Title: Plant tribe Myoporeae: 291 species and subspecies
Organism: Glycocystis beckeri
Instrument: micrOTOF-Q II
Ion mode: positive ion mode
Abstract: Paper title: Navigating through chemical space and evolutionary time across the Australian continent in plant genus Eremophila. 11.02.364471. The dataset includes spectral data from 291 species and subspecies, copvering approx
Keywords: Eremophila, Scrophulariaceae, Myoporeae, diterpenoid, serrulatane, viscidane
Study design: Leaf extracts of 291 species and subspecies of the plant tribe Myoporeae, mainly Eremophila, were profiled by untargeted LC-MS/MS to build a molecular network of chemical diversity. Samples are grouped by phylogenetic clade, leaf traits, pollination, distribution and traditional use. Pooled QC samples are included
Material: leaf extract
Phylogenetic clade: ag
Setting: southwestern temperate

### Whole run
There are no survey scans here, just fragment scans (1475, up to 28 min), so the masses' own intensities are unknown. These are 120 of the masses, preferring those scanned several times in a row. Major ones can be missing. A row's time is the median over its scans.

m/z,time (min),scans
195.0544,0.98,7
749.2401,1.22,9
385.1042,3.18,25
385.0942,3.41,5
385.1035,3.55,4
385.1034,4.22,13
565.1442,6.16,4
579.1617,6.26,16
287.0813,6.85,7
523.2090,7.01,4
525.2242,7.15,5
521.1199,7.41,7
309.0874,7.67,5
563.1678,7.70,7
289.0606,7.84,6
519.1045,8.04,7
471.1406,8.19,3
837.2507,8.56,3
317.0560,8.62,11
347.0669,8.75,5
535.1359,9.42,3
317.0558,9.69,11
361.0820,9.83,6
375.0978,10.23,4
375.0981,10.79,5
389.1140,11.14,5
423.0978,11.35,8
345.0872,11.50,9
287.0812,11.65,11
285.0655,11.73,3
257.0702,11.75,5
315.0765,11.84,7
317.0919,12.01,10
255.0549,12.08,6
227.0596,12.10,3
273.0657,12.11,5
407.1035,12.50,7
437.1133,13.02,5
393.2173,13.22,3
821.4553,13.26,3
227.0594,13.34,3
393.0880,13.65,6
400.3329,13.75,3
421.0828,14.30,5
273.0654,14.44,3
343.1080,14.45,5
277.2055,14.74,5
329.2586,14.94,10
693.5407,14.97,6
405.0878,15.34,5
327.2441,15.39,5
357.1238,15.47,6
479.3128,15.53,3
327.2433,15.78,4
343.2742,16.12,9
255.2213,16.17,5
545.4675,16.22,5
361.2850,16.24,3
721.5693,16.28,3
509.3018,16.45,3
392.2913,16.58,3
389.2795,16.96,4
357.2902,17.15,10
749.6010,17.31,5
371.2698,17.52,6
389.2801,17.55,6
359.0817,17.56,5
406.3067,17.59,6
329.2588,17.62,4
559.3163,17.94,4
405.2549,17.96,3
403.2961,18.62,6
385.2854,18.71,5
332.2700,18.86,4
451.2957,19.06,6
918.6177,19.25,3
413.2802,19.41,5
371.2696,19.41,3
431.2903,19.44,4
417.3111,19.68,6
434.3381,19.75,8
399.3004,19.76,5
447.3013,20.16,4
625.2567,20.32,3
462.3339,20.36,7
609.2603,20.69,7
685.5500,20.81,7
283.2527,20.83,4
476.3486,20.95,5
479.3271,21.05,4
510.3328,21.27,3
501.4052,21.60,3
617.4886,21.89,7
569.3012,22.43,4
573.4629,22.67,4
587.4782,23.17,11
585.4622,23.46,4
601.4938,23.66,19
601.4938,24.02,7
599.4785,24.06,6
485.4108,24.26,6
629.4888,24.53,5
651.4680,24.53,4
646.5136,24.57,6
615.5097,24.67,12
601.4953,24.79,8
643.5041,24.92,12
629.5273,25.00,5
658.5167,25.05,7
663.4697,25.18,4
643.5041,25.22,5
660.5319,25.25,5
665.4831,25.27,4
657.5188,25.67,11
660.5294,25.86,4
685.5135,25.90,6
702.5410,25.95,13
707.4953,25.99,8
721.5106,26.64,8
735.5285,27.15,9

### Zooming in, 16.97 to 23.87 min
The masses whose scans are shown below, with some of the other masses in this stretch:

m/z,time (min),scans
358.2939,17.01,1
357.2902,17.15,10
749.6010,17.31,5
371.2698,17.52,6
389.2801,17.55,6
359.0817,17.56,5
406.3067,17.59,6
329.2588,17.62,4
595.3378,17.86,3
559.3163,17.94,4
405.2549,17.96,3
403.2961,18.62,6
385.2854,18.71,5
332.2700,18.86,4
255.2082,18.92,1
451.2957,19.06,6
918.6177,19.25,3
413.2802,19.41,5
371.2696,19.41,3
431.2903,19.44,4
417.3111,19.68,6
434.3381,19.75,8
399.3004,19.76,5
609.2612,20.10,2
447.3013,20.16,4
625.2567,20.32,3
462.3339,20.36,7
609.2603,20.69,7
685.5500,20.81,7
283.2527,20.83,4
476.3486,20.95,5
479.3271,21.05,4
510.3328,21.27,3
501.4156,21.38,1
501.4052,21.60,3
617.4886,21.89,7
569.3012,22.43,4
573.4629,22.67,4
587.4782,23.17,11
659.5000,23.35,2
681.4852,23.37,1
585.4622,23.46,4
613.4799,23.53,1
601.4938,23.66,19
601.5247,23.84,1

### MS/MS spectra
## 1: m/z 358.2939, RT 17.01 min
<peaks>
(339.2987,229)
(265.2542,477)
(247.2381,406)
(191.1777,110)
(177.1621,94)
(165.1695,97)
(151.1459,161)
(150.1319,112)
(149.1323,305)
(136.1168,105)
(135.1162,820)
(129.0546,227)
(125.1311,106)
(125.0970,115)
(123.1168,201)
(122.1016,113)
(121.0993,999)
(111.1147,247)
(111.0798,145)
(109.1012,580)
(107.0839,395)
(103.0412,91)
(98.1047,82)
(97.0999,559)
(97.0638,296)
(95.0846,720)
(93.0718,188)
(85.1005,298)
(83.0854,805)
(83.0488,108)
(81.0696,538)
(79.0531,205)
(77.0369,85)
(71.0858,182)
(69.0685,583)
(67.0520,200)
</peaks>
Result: The ion is C20H40NO4+. (p = 0.90).
Peak formulas, by exact mass: 69.0685 C5H9+ | 71.0858 C5H11+ | 77.0369 C6H5+ | 79.0531 C6H7+ | 81.0696 C6H9+ | 83.0488 C5H7O+ | 83.0854 C6H11+ | 85.1005 C6H13+ | 95.0846 C7H11+ | 97.0638 C6H9O+ | 97.0999 C7H13+ | 107.0839 C8H11+ | 109.1012 C8H13+ | 111.0798 C7H11O+ | 121.0993 C9H13+ | 123.1168 C9H15+ | 125.0970 C8H13O+ | 125.1311 C9H17+ | 129.0546 C6H9O3+ | 135.1162 C10H15+ | 149.1323 C11H17+ | 177.1621 C13H21+ | 191.1777 C14H23+ | 265.2542 C18H33O+ loss of C2H7NO3

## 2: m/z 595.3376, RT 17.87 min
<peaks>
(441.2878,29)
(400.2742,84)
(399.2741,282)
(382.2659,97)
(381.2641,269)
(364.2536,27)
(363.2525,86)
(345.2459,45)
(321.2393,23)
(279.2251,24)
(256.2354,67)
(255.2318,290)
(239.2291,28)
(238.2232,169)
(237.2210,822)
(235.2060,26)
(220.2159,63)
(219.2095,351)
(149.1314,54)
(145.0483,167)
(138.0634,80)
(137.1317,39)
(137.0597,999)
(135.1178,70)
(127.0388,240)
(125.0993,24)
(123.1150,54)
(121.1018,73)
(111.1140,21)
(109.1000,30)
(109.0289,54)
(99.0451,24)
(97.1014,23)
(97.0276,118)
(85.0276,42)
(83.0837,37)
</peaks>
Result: Best ion formula, uncertain: C30H52NaO10+. This spectrum alone may not be enough to confirm it. (p = 0.65).
Peak formulas, by exact mass: 109.0289 C6H5O2+ | 121.1018 C9H13+ | 127.0388 C6H7O3+ | 135.1178 C10H15+ | 137.0597 C8H9O2+ | 255.2318 C16H31O2+ | 345.2459 C22H33O3+

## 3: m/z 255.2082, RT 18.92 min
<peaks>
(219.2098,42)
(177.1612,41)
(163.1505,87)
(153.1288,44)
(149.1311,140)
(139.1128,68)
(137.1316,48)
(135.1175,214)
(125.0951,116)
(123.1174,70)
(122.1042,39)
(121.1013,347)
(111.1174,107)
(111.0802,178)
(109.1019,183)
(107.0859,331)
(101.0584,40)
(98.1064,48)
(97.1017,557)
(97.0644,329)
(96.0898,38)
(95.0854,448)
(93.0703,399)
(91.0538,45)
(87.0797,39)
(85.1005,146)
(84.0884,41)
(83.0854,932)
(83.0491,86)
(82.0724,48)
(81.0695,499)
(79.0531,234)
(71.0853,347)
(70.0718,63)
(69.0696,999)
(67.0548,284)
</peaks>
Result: Best ion formula, uncertain: C19H27+. (p = 0.69).
Peak formulas, by exact mass: 67.0548 C5H7+ | 69.0696 C5H9+ | 71.0853 C5H11+ | 79.0531 C6H7+ | 81.0695 C6H9+ | 83.0854 C6H11+ | 85.1005 C6H13+ | 91.0538 C7H7+ | 93.0703 C7H9+ | 95.0854 C7H11+ | 97.1017 C7H13+ | 107.0859 C8H11+ | 109.1019 C8H13+ | 111.1174 C8H15+ | 121.1013 C9H13+ | 123.1174 C9H15+ | 135.1175 C10H15+ | 137.1316 C10H17+ | 149.1311 C11H17+
Possible structures for C19H28O [M+H-H2O]+ (probability): CC(C)c1ccc2c(c1)C(O)C1C(C)(C)CCCC21C, p=0.18 | Cc1cc2c(cc1CO)C1(C)CCCC(C)(C)C1CC2, p=0.03 | CC(C)c1ccc2c(c1)CCC1C(C)(C)CCCC21O (in silico), p=0.03 | none of these, p=0.76

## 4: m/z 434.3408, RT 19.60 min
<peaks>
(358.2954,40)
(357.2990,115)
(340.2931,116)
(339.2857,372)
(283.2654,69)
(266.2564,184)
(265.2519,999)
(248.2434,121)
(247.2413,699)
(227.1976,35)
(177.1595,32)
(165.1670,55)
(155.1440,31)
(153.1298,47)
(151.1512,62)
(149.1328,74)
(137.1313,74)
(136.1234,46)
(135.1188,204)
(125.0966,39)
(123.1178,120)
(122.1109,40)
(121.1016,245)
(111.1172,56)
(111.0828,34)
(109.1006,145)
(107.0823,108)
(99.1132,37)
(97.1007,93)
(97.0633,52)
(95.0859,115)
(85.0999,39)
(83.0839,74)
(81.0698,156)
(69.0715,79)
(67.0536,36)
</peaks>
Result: Ion C23H48NO6+, likely [M+NH4]+ of C23H44O6; structure open. Some main peaks are unassigned, so the spectrum may be mixed.

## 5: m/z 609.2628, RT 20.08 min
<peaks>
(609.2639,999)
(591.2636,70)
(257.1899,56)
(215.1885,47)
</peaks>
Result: Best ion formula, uncertain: C32H42NaO10+. This scan alone may not settle the call.

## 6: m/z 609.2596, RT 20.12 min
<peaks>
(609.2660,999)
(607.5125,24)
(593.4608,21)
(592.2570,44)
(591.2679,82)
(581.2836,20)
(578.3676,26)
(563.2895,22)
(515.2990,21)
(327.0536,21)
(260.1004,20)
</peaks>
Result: Best ion formula, uncertain: C32H42NaO10+. This scan alone may not settle the call.

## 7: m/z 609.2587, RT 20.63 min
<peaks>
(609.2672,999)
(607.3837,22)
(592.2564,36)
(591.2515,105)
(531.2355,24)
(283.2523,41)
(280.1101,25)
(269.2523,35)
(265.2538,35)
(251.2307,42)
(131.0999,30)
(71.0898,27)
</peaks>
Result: Best ion formula, uncertain: C32H42NaO10+. This scan alone may not settle the call.

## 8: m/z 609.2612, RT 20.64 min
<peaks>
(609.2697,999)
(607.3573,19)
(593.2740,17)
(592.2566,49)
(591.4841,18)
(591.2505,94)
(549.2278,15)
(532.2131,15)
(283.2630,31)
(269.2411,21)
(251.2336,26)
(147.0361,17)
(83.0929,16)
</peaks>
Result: Best ion formula, uncertain: C32H42NaO10+. This scan alone may not settle the call. (p = 0.76).
Peak formulas, by exact mass: 251.2336 C15H32NaO+ | 283.2630 C18H35O2+ | 591.2505 C32H40NaO9+ loss of H2O | 609.2697 C32H42NaO10+ precursor

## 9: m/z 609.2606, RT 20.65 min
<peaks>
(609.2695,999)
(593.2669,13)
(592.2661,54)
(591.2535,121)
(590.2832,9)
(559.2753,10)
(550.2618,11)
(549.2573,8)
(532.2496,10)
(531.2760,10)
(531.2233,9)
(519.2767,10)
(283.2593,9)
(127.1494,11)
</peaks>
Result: Best ion formula, uncertain: C32H42NaO10+. This scan alone may not settle the call. (p = 0.73).
Peak formulas, by exact mass: 127.1494 C9H19+ | 531.2760 C31H40NaO6+ loss of CH2O4 | 591.2535 C32H40NaO9+ loss of H2O | 609.2695 C32H42NaO10+ precursor

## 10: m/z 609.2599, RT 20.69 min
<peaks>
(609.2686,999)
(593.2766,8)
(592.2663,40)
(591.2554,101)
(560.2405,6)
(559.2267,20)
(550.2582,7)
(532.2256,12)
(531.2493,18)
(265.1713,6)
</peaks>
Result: Best ion formula, uncertain: C32H42NaO10+. This scan alone may not settle the call. (p = 0.61).
Peak formulas, by exact mass: 591.2554 C32H40NaO9+ loss of H2O | 609.2686 C32H42NaO10+ precursor

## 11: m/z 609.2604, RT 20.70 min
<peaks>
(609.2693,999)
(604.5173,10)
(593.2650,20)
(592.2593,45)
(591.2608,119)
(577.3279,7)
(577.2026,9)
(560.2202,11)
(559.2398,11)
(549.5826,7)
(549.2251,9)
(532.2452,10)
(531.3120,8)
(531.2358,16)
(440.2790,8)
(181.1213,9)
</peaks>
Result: Best ion formula, uncertain: C32H42NaO10+. This scan alone may not settle the call. (p = 0.65).
Peak formulas, by exact mass: 591.2608 C32H40NaO9+ loss of H2O | 609.2693 C32H42NaO10+ precursor

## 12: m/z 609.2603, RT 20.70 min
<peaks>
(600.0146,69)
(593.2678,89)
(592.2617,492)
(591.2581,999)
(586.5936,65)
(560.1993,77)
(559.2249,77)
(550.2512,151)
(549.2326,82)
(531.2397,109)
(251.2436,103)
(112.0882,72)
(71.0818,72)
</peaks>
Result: Best ion formula, uncertain: C32H42NaO10+. This scan alone may not settle the call. (p = 0.61).
Peak formulas, by exact mass: 591.2581 C32H40NaO9+ loss of H2O

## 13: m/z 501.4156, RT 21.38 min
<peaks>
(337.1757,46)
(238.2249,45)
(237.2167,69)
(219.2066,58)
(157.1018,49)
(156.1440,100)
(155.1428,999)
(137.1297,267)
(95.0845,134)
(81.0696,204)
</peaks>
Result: Best ion formula, uncertain: C29H57O6+. (p = 0.65).
Peak formulas, by exact mass: 81.0696 C6H9+ | 95.0845 C7H11+ | 155.1428 C10H19O+ | 157.1018 C12H13+
Possible structures for C29H56O6 [M+H]+ (probability): 2-[2-(2-decanoyloxypropoxy)propoxy]propyl decanoate, CCCCCCCCCC(=O)OCC(C)OCC(C)OCC(C)OC(=O)CCCCCCCCC, p=0.17 | none of these, p=0.83

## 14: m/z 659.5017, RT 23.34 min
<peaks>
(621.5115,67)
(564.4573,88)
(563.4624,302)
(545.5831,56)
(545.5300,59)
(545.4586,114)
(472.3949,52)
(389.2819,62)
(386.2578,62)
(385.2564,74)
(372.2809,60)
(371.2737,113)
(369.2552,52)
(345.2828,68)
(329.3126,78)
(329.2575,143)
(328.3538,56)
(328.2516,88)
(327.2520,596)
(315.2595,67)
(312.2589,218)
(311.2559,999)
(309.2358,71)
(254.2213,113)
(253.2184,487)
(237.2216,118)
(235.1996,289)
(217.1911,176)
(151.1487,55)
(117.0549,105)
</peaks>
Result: Probably PA O-34:2, C37H71O7P, as [M+H]+. (p = 0.74).
Peak formulas, by exact mass: 117.0549 C5H9O3+ | 151.1487 C11H19+ | 237.2216 C16H29O+ | 253.2184 C16H29O2+ | 311.2559 C19H35O3+ | 327.2520 C19H35O4+ | 369.2552 C21H38O3P+ | 371.2737 C21H40O3P+ | 389.2819 C21H42O4P+ | 545.4586 C35H61O4+

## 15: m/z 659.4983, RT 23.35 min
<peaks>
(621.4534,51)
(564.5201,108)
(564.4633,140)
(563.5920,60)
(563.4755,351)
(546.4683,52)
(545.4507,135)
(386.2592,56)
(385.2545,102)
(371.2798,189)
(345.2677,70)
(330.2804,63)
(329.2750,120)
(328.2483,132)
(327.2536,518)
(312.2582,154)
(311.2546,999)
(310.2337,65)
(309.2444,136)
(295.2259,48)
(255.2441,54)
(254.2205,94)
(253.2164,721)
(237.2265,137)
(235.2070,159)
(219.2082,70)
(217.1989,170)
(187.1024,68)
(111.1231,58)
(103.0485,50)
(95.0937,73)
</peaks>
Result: A weak lead: PA O-34:2, C37H71O7P, [M+H]+. This scan alone may not settle the call. (p = 0.69).
Peak formulas, by exact mass: 219.2082 C16H27+ | 235.2070 C16H27O+ | 253.2164 C16H29O2+ | 295.2259 C18H31O3+ | 309.2444 C19H33O3+ | 311.2546 C19H35O3+ | 327.2536 C19H35O4+ | 563.4755 C32H68O5P+ loss of C5H4O2

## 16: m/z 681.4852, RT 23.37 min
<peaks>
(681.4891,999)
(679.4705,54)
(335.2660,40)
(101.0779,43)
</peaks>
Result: Appears at about the same time as scan 14, and the two masses fit one molecule, C37H71O7P, as [M+H]+ there and [M+Na]+ here. So this ion is probably C37H71NaO7P+.

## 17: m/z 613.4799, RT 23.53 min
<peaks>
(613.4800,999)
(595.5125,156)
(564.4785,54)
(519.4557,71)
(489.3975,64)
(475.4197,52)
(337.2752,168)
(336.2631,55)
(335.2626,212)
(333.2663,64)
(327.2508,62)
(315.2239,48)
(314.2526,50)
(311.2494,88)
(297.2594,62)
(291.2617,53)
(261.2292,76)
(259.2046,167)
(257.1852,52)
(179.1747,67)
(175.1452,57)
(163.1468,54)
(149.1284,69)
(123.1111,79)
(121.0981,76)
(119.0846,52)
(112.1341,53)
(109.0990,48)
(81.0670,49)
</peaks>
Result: Best ion formula, uncertain: C39H65O5+.

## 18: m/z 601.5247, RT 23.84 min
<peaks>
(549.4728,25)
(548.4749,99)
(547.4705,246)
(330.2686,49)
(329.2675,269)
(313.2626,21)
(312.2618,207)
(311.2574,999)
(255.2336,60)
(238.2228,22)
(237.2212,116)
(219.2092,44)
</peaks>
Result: Best ion formula, uncertain: C39H69O4+.
Peak formulas, by exact mass: 219.2092 C16H27+ | 237.2212 C16H29O+ | 255.2336 C16H31O2+ | 311.2574 C19H35O3+ | 329.2675 C19H37O4+ | 547.4705 C35H63O4+ loss of C4H6

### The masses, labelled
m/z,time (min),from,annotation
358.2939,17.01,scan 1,C20H40NO4+
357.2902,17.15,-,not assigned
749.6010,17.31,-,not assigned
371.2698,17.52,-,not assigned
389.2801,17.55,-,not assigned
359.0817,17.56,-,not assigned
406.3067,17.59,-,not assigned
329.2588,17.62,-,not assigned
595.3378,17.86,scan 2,tentatively C30H52NaO10+
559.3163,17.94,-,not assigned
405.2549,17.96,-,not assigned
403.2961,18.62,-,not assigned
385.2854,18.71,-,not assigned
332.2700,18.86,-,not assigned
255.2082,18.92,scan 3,tentatively C19H27+
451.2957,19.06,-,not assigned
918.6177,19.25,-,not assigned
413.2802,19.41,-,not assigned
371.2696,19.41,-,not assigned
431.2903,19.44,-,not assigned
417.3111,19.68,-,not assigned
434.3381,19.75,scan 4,probably C23H44O6 [M+NH4]+ (the spectrum may be mixed)
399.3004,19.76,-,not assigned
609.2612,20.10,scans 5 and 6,tentatively C32H42NaO10+
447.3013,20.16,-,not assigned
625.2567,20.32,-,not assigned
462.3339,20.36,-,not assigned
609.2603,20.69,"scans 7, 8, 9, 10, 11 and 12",tentatively C32H42NaO10+
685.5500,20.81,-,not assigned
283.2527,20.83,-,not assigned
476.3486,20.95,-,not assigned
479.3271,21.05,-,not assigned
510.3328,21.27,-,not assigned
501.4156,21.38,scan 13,tentatively C29H57O6+
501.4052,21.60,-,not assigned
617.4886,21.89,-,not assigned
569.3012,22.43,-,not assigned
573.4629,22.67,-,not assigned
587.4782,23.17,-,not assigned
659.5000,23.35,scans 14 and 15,"likely PA O-34:2, C37H71O7P [M+H]+"
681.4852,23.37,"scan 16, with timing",probably [M+Na]+ of the molecule that gives 659.5000 (likely PA O-34:2)
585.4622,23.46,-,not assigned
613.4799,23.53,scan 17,tentatively C39H65O5+
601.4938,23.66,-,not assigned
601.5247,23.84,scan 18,tentatively C39H69O4+

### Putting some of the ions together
- At 23.35 min, 2 masses probably come from one molecule, likely PA O-34:2 (C37H71O7P): 659.5000 [M+H]+ and 681.4852 [M+Na]+.